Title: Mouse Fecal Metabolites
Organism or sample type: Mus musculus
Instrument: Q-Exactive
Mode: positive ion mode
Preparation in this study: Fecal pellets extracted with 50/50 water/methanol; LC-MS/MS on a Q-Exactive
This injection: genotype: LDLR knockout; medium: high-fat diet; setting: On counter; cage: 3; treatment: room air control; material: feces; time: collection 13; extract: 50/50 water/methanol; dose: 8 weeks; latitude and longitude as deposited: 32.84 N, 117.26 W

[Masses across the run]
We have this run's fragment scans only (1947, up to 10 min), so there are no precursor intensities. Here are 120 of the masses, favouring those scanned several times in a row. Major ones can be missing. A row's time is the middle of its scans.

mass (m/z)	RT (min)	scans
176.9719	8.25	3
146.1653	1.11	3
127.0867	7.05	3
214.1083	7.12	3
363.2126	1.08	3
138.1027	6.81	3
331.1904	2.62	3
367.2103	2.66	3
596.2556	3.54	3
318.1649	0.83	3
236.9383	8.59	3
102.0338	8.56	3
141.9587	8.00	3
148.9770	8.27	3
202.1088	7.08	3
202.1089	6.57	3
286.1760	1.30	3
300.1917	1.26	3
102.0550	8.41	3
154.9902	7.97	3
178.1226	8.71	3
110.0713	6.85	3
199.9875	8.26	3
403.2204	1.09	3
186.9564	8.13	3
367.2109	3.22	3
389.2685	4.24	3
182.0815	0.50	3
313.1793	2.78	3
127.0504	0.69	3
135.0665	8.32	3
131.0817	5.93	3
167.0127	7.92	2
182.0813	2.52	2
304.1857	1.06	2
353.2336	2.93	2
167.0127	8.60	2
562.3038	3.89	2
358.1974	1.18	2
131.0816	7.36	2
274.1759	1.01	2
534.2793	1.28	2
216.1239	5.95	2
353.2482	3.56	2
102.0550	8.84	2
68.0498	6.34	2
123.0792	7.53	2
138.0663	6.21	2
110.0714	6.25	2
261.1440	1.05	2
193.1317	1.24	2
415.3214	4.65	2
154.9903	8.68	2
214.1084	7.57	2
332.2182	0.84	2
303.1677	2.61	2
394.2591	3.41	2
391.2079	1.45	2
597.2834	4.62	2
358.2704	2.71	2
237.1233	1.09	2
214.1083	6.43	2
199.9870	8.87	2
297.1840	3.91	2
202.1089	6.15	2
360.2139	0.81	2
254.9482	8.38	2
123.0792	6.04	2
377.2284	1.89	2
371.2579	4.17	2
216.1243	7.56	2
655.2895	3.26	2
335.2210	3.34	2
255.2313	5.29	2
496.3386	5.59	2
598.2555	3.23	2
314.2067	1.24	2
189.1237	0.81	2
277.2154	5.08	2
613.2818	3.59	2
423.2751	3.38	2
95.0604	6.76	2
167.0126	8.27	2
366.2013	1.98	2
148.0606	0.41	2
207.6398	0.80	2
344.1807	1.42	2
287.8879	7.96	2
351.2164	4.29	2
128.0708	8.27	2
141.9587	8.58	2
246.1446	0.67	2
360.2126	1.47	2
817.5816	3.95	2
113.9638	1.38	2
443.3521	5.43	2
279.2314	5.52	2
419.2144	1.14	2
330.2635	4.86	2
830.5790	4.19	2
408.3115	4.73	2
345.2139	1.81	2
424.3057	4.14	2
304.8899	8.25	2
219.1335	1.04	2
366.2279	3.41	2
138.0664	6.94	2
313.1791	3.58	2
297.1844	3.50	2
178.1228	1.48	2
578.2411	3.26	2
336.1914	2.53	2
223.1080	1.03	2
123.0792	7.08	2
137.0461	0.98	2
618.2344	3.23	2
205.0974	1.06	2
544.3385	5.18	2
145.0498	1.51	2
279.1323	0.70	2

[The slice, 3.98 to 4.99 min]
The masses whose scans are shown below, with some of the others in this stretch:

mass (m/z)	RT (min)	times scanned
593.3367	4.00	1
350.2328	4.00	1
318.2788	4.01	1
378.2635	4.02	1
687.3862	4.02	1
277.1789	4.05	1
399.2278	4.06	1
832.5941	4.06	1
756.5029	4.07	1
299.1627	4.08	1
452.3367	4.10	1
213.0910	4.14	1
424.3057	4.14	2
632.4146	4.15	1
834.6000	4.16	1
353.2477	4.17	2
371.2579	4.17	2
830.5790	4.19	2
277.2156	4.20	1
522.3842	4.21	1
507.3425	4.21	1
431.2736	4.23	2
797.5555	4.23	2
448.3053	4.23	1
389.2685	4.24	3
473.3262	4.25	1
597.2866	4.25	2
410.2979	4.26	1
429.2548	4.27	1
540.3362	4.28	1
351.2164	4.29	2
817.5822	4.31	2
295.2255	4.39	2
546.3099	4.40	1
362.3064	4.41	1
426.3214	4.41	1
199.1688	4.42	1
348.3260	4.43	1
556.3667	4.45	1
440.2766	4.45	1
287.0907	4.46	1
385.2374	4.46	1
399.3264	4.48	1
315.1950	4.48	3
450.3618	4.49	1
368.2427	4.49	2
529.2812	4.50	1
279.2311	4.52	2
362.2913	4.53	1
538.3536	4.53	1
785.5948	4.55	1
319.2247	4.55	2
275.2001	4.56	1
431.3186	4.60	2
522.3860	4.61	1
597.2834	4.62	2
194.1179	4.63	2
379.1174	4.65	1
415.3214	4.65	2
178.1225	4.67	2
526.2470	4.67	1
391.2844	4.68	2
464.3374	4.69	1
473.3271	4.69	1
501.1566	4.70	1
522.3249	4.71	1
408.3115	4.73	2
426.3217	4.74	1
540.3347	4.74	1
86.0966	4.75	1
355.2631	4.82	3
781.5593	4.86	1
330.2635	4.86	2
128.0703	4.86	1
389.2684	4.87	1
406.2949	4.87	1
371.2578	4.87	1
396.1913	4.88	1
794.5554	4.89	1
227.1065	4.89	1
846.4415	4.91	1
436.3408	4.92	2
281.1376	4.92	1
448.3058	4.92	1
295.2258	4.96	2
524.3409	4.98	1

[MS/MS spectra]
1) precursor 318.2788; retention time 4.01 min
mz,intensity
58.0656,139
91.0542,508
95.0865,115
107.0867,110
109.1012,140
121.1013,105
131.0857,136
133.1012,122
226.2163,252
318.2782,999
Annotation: Ion C21H36NO+, likely [M]+ of C21H36NO; structure open. Estimated probability 0.82.
Ranked candidates for C21H36NO [M]+:
- CC(=O)CCCCCCCCCC[N+](C)(C)Cc1ccccc1 (in silico) 0.14
- not listed 0.86
Fragment ions:
- 318.2782 C21H36NO+ (precursor)
- 226.2163 C14H28NO+ loss of C7H8
- 133.1012 C10H13+ loss of C11H23NO
- 131.0857 C10H11+ loss of C11H25NO
- 121.1013 C9H13+ loss of C12H23NO
- 109.1012 C8H13+
- 107.0867 C8H11+
- 95.0865 C7H11+
- 91.0542 C7H7+
- 58.0656 C3H8N+

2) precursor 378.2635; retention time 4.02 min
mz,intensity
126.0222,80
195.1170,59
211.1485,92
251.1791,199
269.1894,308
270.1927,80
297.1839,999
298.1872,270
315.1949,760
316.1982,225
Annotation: Ion C22H36NO4+, likely [M+NH4]+ of C22H32O4; structure open. Estimated probability 0.88.
Fragment ions:
- 315.1949 C20H27O3+
- 297.1839 C20H25O2+
- 269.1894 C19H25O+
- 251.1791 C19H23+
- 195.1170 C15H15+

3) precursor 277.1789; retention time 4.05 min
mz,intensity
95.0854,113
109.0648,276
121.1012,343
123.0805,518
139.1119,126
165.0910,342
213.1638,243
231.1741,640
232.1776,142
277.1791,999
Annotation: [M+H]+ of C17H24O3; best candidate, uncertain: 13-Keto-8(14)-Podocarpen-18-oic acid, CC1(C(=O)O)CCCC2(C)C3CCC(=O)C=C3CCC12. Estimated probability 0.61.
Ranked candidates for C17H24O3 [M+H]+:
- 13-Keto-8(14)-Podocarpen-18-oic acid, CC1(C(=O)O)CCCC2(C)C3CCC(=O)C=C3CCC12 0.61
- not listed 0.39
Fragment ions:
- 277.1791 C17H25O3+ (precursor)
- 231.1741 C16H23O+ loss of CH2O2
- 213.1638 C16H21+ loss of CH2O2 + H2O
- 165.0910 C10H13O2+ loss of C7H12O
- 139.1119 C9H15O+ loss of C8H10O2
- 123.0805 C8H11O+ loss of C9H14O2
- 121.1012 C9H13+ loss of C8H12O3
- 109.0648 C7H9O+ loss of C10H16O2
- 95.0854 C7H11+ loss of C10H14O3

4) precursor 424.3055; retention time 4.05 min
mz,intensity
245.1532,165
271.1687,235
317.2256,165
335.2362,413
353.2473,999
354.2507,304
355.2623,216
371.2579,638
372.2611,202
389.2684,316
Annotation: Likely 7-Ketodeoxycholic acid, CC(CCC(=O)O)C1CCC2C3C(=O)CC4CC(O)CCC4(C)C3CC(O)C12C or a close isomer (C24H38O5, [M+NH4]+). Estimated probability 0.82. Class: Steroids and steroid derivatives.
Ranked candidates for C24H38O5 [M+NH4]+:
- 7-Ketodeoxycholic acid, CC(CCC(=O)O)C1CCC2C3C(=O)CC4CC(O)CCC4(C)C3CC(O)C12C 0.45
- not listed 0.55
Fragment ions:
- 389.2684 C24H37O4+ loss of H2O + NH3
- 371.2579 C24H35O3+ loss of 2 H2O + NH3
- 353.2473 C24H33O2+
- 335.2362 C24H31O+

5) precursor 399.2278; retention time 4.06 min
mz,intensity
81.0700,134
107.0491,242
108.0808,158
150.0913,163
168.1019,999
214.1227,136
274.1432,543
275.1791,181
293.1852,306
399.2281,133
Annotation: Ion C23H31N2O4+, likely [M+H]+ of C23H30N2O4; structure open. Estimated probability 0.80.
Fragment ions:
- 399.2281 C23H31N2O4+ (precursor)
- 293.1852 C16H25N2O3+ loss of C7H6O
- 275.1791 C21H23+ loss of C2H8N2O4
- 274.1432 C16H20NO3+ loss of C7H11NO
- 214.1227 C14H16NO+ loss of C9H15NO3
- 168.1019 C9H14NO2+
- 150.0913 C9H12NO+
- 108.0808 C7H10N+
- 107.0491 C7H7O+
- 81.0700 C6H9+

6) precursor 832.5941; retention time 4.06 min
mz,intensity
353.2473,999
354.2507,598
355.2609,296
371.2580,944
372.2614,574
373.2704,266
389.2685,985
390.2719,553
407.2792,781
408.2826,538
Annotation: Unknown.

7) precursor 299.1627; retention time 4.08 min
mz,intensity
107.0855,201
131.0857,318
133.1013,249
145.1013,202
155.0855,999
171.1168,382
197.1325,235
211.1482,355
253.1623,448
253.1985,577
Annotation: Elutes with scan 3, and together they fit one molecule, C17H24O3, as [M+H]+ there and [M+Na]+ here. Going by this scan only: Small ions: 155.0855 C12H11+, 145.1013 C11H13+, 133.1013 C10H13+, 131.0857 C10H11+, 107.0855 C8H11+.

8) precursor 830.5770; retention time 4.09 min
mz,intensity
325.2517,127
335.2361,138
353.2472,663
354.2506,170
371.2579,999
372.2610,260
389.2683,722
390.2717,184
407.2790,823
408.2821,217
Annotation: Appears at about the same time as scan 4, and together they fit one molecule, C24H38O5, as [M+NH4]+ there and [2M+NH4]+ here. Without that clue: Likely 3-Dehydrocholic acid, CC(CCC(=O)O)C1CCC2C3C(O)CC4CC(=O)CCC4(C)C3CC(O)C12C or a close isomer (C24H38O5, [2M+NH4]+). This ion alone may not settle the call. Estimated probability 0.77.
Fragment ions:
- 407.2790 C24H39O5+
- 389.2683 C24H37O4+
- 371.2579 C24H35O3+
- 353.2472 C24H33O2+
- 335.2361 C24H31O+
- 325.2517 C23H33O+

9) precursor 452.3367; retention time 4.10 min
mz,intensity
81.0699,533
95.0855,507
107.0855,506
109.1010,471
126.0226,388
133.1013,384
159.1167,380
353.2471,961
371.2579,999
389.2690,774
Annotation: Best ion formula, uncertain: C26H46NO5+. Estimated probability 0.55.
Fragment ions:
- 389.2690 C24H37O4+
- 371.2579 C24H35O3+
- 353.2471 C24H33O2+
- 159.1167 C12H15+
- 133.1013 C10H13+
- 109.1010 C8H13+
- 107.0855 C8H11+
- 95.0855 C7H11+
- 81.0699 C6H9+

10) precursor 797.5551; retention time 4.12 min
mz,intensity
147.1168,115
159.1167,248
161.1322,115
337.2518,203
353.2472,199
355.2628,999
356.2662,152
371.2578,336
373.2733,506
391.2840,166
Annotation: Small ions: 159.1167 C12H15+, 147.1168 C11H15+.

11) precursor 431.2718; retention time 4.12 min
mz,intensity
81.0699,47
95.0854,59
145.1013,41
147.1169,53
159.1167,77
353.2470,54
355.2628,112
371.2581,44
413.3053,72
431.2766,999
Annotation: Small ions: 159.1167 C12H15+, 147.1169 C11H15+, 145.1013 C11H13+, 95.0854 C7H11+, 81.0699 C6H9+.

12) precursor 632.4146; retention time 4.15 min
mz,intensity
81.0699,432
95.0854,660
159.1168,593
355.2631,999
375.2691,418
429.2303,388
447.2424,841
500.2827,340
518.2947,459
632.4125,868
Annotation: Best ion formula, uncertain: C36H58NO8+. Estimated probability 0.53.
Ranked candidates for C36H54O8 [M+NH4]+:
- CC(=O)OCC1(C)C(OC(C)=O)CCC2(C)C1CCC1(C)C2CC=C2C3CC(C)(C)CCC3(C(=O)O)C(OC(C)=O)CC21C 0.10
- CC(=O)OCC1(C)C(OC(C)=O)C(OC(C)=O)CC2(C)C1CCC1(C)C2CC=C2C3CC(C)(C)CCC3(C(=O)O)CCC21C 0.05
- Asiatic acid triacetate, CC(=O)OCC1(C)C(OC(C)=O)C(OC(C)=O)CC2(C)C1CCC1(C)C2CC=C2C3C(C)C(C)CCC3(C(=O)O)CCC21C 0.04
- not listed 0.81
Fragment ions:
- 632.4125 C36H58NO8+ (precursor)
- 429.2303 C25H33O6+
- 355.2631 C24H35O2+
- 159.1168 C12H15+
- 95.0854 C7H11+
- 81.0699 C6H9+

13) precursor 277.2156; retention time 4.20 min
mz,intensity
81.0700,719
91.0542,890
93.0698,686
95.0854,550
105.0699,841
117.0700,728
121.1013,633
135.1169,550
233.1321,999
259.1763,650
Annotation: Small ions: 135.1169 C10H15+, 121.1013 C9H13+, 117.0700 C9H9+, 105.0699 C8H9+, 95.0854 C7H11+, 93.0698 C7H9+, 91.0542 C7H7+, 81.0700 C6H9+.

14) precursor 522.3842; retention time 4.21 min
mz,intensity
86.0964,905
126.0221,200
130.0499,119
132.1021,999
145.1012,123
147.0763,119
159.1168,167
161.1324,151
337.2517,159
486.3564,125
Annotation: Small ions: 161.1324 C12H17+, 159.1168 C12H15+, 145.1012 C11H13+, 130.0499 C5H8NO3+, 86.0964 C5H12N+.

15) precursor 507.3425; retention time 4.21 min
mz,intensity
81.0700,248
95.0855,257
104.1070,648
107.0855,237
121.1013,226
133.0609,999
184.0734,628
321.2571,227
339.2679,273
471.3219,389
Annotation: C28H46N2O6, [M+H]+: Asn-HDCA or an isomer (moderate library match). CC(CCC(=O)NC(CC(N)=O)C(=O)O)C1CCC2C3CC(O)C4CC(O)CCC4(C)C3CCC12C The isomer Asn-UDCA (CC(CCC(=O)NC(CC(N)=O)C(=O)O)C1CCC2C3C(O)CC4CC(O)CCC4(C)C3CCC12C) fits about as well.
Fragment ions:
- 471.3219 C28H43N2O4+ loss of 2 H2O
- 339.2679 C24H35O+ loss of C4H12N2O5
- 133.0609 C4H9N2O3+
- 121.1013 C9H13+
- 107.0855 C8H11+
- 95.0855 C7H11+
- 81.0700 C6H9+

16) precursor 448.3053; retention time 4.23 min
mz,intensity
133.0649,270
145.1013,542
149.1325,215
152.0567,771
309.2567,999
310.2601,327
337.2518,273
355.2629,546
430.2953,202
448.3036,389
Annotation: Ion C26H42NO5+, likely [M+H]+ of C26H41NO5; structure open. Estimated probability 0.79.
Ranked candidates for C26H41NO5 [M+H]+:
- CC(CCC(=O)NCC(=O)O)C1CCC2C3CCC4CC(O)CCC4(C)C3CC(=O)C12C (in silico) 0.14
- not listed 0.86
Fragment ions:
- 448.3036 C26H42NO5+ (precursor)
- 430.2953 C26H40NO4+ loss of H2O
- 355.2629 C24H35O2+ loss of C2H7NO3
- 337.2518 C24H33O+
- 309.2567 C23H33+ loss of C3H9NO5
- 152.0567 C4H10NO5+
- 149.1325 C11H17+
- 145.1013 C11H13+
- 133.0649 C9H9O+

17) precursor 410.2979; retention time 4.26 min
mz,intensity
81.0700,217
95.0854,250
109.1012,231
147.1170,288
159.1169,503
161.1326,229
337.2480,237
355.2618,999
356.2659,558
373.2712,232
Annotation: Likely Muricholic acid, CC(CCC(=O)O)C1CCC2C3C(O)C(O)C4CC(O)CCC4(C)C3CCC12C or a close isomer (C24H40O5, [M+H]+). The selected precursor is its M+1 isotope peak. Estimated probability 0.86.

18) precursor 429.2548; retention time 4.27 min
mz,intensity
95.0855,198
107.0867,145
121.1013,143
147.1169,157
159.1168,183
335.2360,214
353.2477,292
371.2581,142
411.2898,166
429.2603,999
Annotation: Small ions: 159.1168 C12H15+, 147.1169 C11H15+, 121.1013 C9H13+, 107.0867 C8H11+, 95.0855 C7H11+.

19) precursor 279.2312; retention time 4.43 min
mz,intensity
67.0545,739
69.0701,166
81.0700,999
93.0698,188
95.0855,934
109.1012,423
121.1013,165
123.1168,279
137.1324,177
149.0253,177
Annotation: Ion formula C18H31O2+; adduct and structure open. Estimated probability 1.00.
Fragment ions:
- 137.1324 C10H17+ loss of C8H14O2
- 123.1168 C9H15+ loss of C9H16O2
- 121.1013 C9H13+ loss of C9H18O2
- 109.1012 C8H13+ loss of C10H18O2
- 95.0855 C7H11+ loss of C11H20O2
- 93.0698 C7H9+ loss of C11H22O2
- 81.0700 C6H9+ loss of C12H22O2
- 69.0701 C5H9+
- 67.0545 C5H7+

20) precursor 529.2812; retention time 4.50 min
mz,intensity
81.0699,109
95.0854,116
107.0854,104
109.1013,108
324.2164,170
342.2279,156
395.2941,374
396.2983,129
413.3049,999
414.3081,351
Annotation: Ion formula C27H45O8S+; adduct and structure open. Estimated probability 0.96. Class: Steroids and steroid derivatives.
Fragment ions:
- 413.3049 C24H45O3S+ loss of C3O5
- 109.1013 C8H13+
- 107.0854 C8H11+
- 95.0854 C7H11+
- 81.0699 C6H9+

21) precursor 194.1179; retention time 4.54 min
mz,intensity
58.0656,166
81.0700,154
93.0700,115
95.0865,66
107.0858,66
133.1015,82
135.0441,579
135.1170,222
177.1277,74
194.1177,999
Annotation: Ion formula C11H16NO2+; adduct and structure open. Estimated probability 1.00.
Fragment ions:
- 194.1177 C11H16NO2+ (precursor)
- 135.1170 C10H15+ loss of CHNO2
- 135.0441 C8H7O2+ loss of C3H9N
- 133.1015 C10H13+ loss of CH3NO2
- 107.0858 C8H11+ loss of C3H5NO2
- 95.0865 C7H11+ loss of C4H5NO2
- 93.0700 C7H9+ loss of C4H7NO2
- 81.0700 C6H9+ loss of C5H7NO2
- 58.0656 C3H8N+ loss of C8H8O2

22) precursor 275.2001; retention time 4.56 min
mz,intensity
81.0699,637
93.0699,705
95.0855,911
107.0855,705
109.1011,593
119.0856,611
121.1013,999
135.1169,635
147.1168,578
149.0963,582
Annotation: Level 4: C18H27O2+.
Fragment ions:
- 149.0963 C10H13O+ loss of C8H14O
- 147.1168 C11H15+ loss of C7H12O2
- 135.1169 C10H15+ loss of C8H12O2
- 121.1013 C9H13+ loss of C9H14O2
- 119.0856 C9H11+ loss of C9H16O2
- 109.1011 C8H13+ loss of C10H14O2
- 107.0855 C8H11+ loss of C10H16O2
- 95.0855 C7H11+ loss of C11H16O2
- 93.0699 C7H9+ loss of C11H18O2
- 81.0699 C6H9+ loss of C12H18O2

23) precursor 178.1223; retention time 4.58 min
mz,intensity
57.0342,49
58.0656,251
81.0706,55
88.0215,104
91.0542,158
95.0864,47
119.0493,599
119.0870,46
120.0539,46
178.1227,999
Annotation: Ion formula C11H16NO+; adduct and structure open. Estimated probability 1.00.
Ranked candidates for C11H16NO [M]+:
- (3-formylphenyl)methyl-trimethylazanium, C[N+](C)(C)Cc1cccc(C=O)c1 0.27
- (2-formylphenyl)methyl-trimethylazanium, C[N+](C)(C)Cc1ccccc1C=O 0.27
- trimethyl(phenacyl)azanium, C[N+](C)(C)CC(=O)c1ccccc1 0.16
- (4-formylphenyl)methyl-trimethylazanium, C[N+](C)(C)Cc1ccc(C=O)cc1 0.04
- not listed 0.26
Fragment ions:
- 178.1227 C11H16NO+ (precursor)
- 119.0493 C8H7O+ loss of C3H9N
- 95.0864 C7H11+ loss of C4H5NO
- 91.0542 C7H7+ loss of C4H9NO
- 81.0706 C6H9+ loss of C5H7NO
- 58.0656 C3H8N+ loss of C8H8O
- 57.0342 C3H5O+ loss of C8H11N

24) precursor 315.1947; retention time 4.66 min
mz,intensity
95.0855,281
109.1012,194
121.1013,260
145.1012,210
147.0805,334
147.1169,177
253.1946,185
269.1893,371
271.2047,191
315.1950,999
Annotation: Ion formula C20H27O3+; adduct and structure open. Estimated probability 1.00.
Fragment ions:
- 315.1950 C20H27O3+ (precursor)
- 271.2047 C19H27O+ loss of CO2
- 269.1893 C19H25O+ loss of CH2O2
- 253.1946 C19H25+ loss of CH2O3
- 147.1169 C11H15+ loss of C9H12O3
- 147.0805 C10H11O+ loss of C10H16O2
- 145.1012 C11H13+ loss of C9H14O3
- 121.1013 C9H13+ loss of C11H14O3
- 109.1012 C8H13+
- 95.0855 C7H11+

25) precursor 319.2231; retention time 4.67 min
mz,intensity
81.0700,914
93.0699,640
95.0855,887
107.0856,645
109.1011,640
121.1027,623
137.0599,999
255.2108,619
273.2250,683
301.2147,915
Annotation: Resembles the [M+Na]+ spectrum of FA 18:3 (m/z 301.2138); the precursor differs by +H2O. That gives C18H32NaO3+. Treat the relationship as a lead only.
Fragment ions:
- 301.2147 C18H30NaO2+ loss of H2O
- 109.1011 C8H13+
- 107.0856 C8H11+
- 95.0855 C7H11+
- 93.0699 C7H9+
- 81.0700 C6H9+

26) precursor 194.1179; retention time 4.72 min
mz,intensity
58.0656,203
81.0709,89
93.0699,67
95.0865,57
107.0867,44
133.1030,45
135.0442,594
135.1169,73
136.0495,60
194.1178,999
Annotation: Ion formula C11H16NO2+; adduct and structure open. Estimated probability 1.00.
Fragment ions:
- 194.1178 C11H16NO2+ (precursor)
- 135.1169 C10H15+ loss of CHNO2
- 135.0442 C8H7O2+ loss of C3H9N
- 107.0867 C8H11+ loss of C3H5NO2
- 95.0865 C7H11+ loss of C4H5NO2
- 93.0699 C7H9+ loss of C4H7NO2
- 81.0709 C6H9+ loss of C5H7NO2
- 58.0656 C3H8N+ loss of C8H8O2

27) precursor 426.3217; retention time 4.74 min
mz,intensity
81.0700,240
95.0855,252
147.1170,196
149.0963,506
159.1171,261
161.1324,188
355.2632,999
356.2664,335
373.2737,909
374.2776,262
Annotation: C24H40O5, [M+NH4]+: cholic acid or an isomer (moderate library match). O=C(O)CCC(C)C1CCC2C3C(O)CC4CC(O)CCC4(C)C3CC(O)C12C.
Fragment ions:
- 373.2737 C24H37O3+ loss of 2 H2O + NH3
- 355.2632 C24H35O2+
- 161.1324 C12H17+
- 159.1171 C12H15+
- 147.1170 C11H15+
- 95.0855 C7H11+
- 81.0700 C6H9+

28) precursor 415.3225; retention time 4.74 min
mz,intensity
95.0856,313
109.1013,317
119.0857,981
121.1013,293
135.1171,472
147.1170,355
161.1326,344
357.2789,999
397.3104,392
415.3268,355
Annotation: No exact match. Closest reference: Methyl Deoxycholate, COC(=O)CCC(C)C1CCC2C3CCC4CC(O)CCC4(C)C3CC(O)C12C ([M+H-H2O]+ 389.3050), shifted by +26.0157 (+C2H2). Ion formula C27H43O3+. The scaffold is a hypothesis.
Fragment ions:
- 397.3104 C27H41O2+ loss of H2O
- 357.2789 C24H37O2+ loss of C3H6O
- 161.1326 C12H17+
- 147.1170 C11H15+
- 135.1171 C10H15+
- 121.1013 C9H13+
- 119.0857 C9H11+
- 109.1013 C8H13+
- 95.0856 C7H11+

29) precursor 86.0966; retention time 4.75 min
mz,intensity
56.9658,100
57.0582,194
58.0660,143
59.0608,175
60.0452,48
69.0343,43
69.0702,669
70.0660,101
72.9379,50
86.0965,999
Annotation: Ion formula C5H12N+; adduct and structure open. May be an in-source fragment. Estimated probability 1.00.
Fragment ions:
- 86.0965 C5H12N+ (precursor)
- 70.0660 C4H8N+ loss of CH4
- 69.0702 C5H9+ loss of NH3
- 58.0660 C3H8N+ loss of C2H4

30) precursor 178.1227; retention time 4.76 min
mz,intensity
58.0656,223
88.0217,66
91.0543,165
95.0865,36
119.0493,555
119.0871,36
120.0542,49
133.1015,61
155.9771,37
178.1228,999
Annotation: Ion formula C11H16NO+; adduct and structure open. Estimated probability 1.00.
Ranked candidates for C11H16NO [M]+:
- (3-formylphenyl)methyl-trimethylazanium, C[N+](C)(C)Cc1cccc(C=O)c1 0.28
- (2-formylphenyl)methyl-trimethylazanium, C[N+](C)(C)Cc1ccccc1C=O 0.27
- trimethyl(phenacyl)azanium, C[N+](C)(C)CC(=O)c1ccccc1 0.16
- (4-formylphenyl)methyl-trimethylazanium, C[N+](C)(C)Cc1ccc(C=O)cc1 0.04
- not listed 0.25
Fragment ions:
- 178.1228 C11H16NO+ (precursor)
- 133.1015 C10H13+ loss of CH3NO
- 119.0493 C8H7O+ loss of C3H9N
- 95.0865 C7H11+ loss of C4H5NO
- 91.0543 C7H7+ loss of C4H9NO
- 58.0656 C3H8N+ loss of C8H8O

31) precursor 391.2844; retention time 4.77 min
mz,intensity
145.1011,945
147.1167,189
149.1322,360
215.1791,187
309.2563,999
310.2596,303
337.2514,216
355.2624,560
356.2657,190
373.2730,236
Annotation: [M+H]+ of 12-Ketolithocholic acid (C24H38O4); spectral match. CC(CCC(=O)O)C1CCC2C3CCC4CC(O)CCC4(C)C3CC(=O)C12C.
Fragment ions:
- 373.2730 C24H37O3+ loss of H2O
- 355.2624 C24H35O2+ loss of 2 H2O
- 337.2514 C24H33O+ loss of 3 H2O
- 309.2563 C23H33+
- 215.1791 C16H23+ loss of C8H16O4
- 149.1322 C11H17+
- 147.1167 C11H15+
- 145.1011 C11H13+

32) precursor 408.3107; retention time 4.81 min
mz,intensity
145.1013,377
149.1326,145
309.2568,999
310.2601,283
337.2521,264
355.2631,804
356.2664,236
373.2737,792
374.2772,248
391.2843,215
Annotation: [M+NH4]+ of C24H38O4. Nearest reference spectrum 12-Ketolithocholic acid, CC(CCC(=O)O)C1CCC2C3CCC4CC(O)CCC4(C)C3CC(=O)C12C; the fit is partial, so an isomer is as likely.
Fragment ions:
- 391.2843 C24H39O4+ loss of NH3
- 373.2737 C24H37O3+ loss of H2O + NH3
- 355.2631 C24H35O2+ loss of 2 H2O + NH3
- 337.2521 C24H33O+
- 309.2568 C23H33+
- 149.1326 C11H17+
- 145.1013 C11H13+

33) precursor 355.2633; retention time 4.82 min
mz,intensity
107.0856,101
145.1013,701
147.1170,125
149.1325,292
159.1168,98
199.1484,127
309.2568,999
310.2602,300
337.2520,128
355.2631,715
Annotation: Ion formula C24H35O2+; adduct and structure open. Estimated probability 1.00. Class: Steroids and steroid derivatives. May be an in-source fragment.
Fragment ions:
- 355.2631 C24H35O2+ (precursor)
- 337.2520 C24H33O+ loss of H2O
- 309.2568 C23H33+ loss of CH2O2
- 199.1484 C15H19+ loss of C9H16O2
- 159.1168 C12H15+ loss of C12H20O2
- 149.1325 C11H17+
- 147.1170 C11H15+
- 145.1013 C11H13+
- 107.0856 C8H11+

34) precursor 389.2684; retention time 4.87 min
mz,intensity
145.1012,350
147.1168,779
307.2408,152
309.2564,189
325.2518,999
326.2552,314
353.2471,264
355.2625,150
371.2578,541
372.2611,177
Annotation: Ion formula C24H37O4+; adduct and structure open. Estimated probability 1.00. Class: Steroids and steroid derivatives.
Fragment ions:
- 371.2578 C24H35O3+ loss of H2O
- 353.2471 C24H33O2+ loss of 2 H2O
- 325.2518 C23H33O+ loss of CH2O2 + H2O
- 309.2564 C23H33+ loss of CH4O4
- 307.2408 C23H31+
- 147.1168 C11H15+
- 145.1012 C11H13+

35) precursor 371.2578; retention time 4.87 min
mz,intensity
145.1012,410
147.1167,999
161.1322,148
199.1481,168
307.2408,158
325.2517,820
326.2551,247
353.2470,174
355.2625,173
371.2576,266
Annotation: Ion formula C24H35O3+; adduct and structure open. Estimated probability 1.00.
Fragment ions:
- 371.2576 C24H35O3+ (precursor)
- 353.2470 C24H33O2+ loss of H2O
- 325.2517 C23H33O+ loss of CH2O2
- 307.2408 C23H31+ loss of CH2O2 + H2O
- 199.1481 C15H19+ loss of C9H16O3
- 161.1322 C12H17+
- 147.1167 C11H15+
- 145.1012 C11H13+

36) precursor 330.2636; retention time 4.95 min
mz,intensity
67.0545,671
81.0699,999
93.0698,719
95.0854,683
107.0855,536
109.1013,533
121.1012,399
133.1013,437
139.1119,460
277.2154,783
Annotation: Ion formula C18H36NO4+; adduct and structure open. Estimated probability 1.00.
Fragment ions:
- 277.2154 C18H29O2+ loss of 2 H2O + NH3
- 139.1119 C9H15O+ loss of C9H21NO3
- 133.1013 C10H13+
- 121.1012 C9H13+
- 109.1013 C8H13+
- 107.0855 C8H11+
- 95.0854 C7H11+
- 93.0698 C7H9+
- 81.0699 C6H9+
- 67.0545 C5H7+

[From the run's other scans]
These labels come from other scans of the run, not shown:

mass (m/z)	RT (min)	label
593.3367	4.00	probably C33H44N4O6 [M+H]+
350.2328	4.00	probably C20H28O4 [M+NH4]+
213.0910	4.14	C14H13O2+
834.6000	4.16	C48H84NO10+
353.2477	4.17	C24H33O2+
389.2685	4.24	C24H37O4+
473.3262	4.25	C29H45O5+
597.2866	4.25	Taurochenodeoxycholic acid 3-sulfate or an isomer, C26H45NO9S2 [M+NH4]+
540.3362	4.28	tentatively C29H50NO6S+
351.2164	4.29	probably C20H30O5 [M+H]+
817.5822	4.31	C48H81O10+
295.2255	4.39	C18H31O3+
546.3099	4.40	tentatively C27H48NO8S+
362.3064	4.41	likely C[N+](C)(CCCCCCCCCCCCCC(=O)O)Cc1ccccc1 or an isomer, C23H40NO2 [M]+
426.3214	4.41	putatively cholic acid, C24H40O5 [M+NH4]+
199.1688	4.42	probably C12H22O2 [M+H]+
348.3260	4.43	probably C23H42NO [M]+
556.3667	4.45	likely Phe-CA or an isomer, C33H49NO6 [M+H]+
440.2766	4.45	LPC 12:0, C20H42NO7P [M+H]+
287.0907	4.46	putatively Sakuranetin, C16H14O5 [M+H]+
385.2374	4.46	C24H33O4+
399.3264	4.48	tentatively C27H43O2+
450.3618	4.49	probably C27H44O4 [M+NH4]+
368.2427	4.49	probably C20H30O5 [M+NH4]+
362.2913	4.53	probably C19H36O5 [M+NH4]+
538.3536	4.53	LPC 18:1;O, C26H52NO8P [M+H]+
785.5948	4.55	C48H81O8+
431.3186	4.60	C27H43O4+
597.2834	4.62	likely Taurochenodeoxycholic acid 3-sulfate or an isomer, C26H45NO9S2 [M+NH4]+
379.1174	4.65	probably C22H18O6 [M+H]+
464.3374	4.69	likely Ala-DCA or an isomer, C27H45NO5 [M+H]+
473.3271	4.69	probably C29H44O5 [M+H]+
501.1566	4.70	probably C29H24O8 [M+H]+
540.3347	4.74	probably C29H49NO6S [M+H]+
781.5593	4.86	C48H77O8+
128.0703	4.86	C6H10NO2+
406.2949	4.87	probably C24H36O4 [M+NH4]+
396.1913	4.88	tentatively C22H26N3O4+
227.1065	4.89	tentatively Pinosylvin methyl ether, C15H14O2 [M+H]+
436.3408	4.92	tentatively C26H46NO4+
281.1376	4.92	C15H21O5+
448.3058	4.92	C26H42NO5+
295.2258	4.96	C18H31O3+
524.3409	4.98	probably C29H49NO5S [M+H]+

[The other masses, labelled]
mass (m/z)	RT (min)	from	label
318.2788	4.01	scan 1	probably C21H36NO [M]+
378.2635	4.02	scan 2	probably C22H32O4 [M+NH4]+
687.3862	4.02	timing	probably [2M+Na]+ of the molecule that gives 350.2328 (C20H28O4)
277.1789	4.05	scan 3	tentatively 13-Keto-8(14)-Podocarpen-18-oic acid, C17H24O3 [M+H]+
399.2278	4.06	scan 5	probably C23H30N2O4 [M+H]+
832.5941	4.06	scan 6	no label
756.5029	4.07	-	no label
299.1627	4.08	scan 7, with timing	probably [M+Na]+ of the molecule that gives 277.1789 (tentatively 13-Keto-8(14)-Podocarpen-18-oic acid)
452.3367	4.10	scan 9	tentatively C26H46NO5+
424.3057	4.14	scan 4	likely 7-Ketodeoxycholic acid or an isomer, C24H38O5 [M+NH4]+
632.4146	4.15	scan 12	tentatively C36H58NO8+
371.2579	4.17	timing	probably [M+H-2H2O]+ of the molecule that gives 424.3057 (likely 7-Ketodeoxycholic acid or an isomer)
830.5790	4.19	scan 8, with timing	likely 3-Dehydrocholic acid or an isomer, C24H38O5 [2M+NH4]+, though it may just be [2M+NH4]+ of the molecule that gives 424.3057 (likely 7-Ketodeoxycholic acid or an isomer)
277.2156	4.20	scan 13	no label
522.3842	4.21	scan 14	no label
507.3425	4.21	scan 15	tentatively Asn-HDCA or an isomer, C28H46N2O6 [M+H]+
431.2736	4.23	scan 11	no label
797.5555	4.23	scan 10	no label
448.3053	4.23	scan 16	probably C26H41NO5 [M+H]+
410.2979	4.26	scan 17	perhaps an isotope peak of C24H41O5+
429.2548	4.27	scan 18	no label
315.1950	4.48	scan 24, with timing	probably [M+H-2H2O]+ of the molecule that gives 368.2427 (C20H30O5)
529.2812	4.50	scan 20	C27H45O8S+
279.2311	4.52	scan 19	C18H31O2+
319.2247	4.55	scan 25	C18H32NaO3+
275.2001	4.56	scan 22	C18H27O2+
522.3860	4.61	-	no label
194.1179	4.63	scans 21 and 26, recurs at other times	C11H16NO2+ (perhaps background, or a peak's tail)
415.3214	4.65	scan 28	C27H43O3+
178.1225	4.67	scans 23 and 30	C11H16NO+
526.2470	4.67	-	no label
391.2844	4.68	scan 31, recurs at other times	putatively 12-Ketolithocholic acid, C24H38O4 [M+H]+ (perhaps background, or a peak's tail)
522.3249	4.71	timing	probably [M+H-H2O]+ of the molecule that gives 540.3347 (C29H49NO6S)
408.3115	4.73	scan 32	tentatively 12-Ketolithocholic acid or an isomer, C24H38O4 [M+NH4]+
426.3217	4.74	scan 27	tentatively cholic acid or an isomer, C24H40O5 [M+NH4]+
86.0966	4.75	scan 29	C5H12N+
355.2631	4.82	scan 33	C24H35O2+
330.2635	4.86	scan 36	C18H36NO4+
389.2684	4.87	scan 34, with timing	probably [M+H]+ of the molecule that gives 406.2949 (C24H36O4)
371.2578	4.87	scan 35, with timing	probably [M+H-H2O]+ of the molecule that gives 406.2949 (C24H36O4)
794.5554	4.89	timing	probably [2M+NH4]+ of the molecule that gives 406.2949 (C24H36O4)
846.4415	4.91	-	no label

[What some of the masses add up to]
- At 4.00 min, 2 masses probably come from one molecule, C20H28O4: 350.2328 [M+NH4]+ and 687.3862 [2M+Na]+.
- At 4.05 min, 2 masses probably come from one molecule, tentatively 13-Keto-8(14)-Podocarpen-18-oic acid (C17H24O3): 277.1789 [M+H]+ and 299.1627 [M+Na]+.
- At 4.14 min, 2 masses probably come from one molecule, likely 7-Ketodeoxycholic acid or an isomer (C24H38O5): 424.3057 [M+NH4]+ and 371.2579 [M+H-2H2O]+.
- At 4.49 min, 2 masses probably come from one molecule, C20H30O5: 368.2427 [M+NH4]+ and 315.1950 [M+H-2H2O]+.
- At 4.74 min, 2 masses probably come from one molecule, C29H49NO6S: 540.3347 [M+H]+ and 522.3249 [M+H-H2O]+.
- At 4.87 min, 4 masses probably come from one molecule, C24H36O4: 406.2949 [M+NH4]+, 389.2684 [M+H]+, 371.2578 [M+H-H2O]+ and 794.5554 [2M+NH4]+.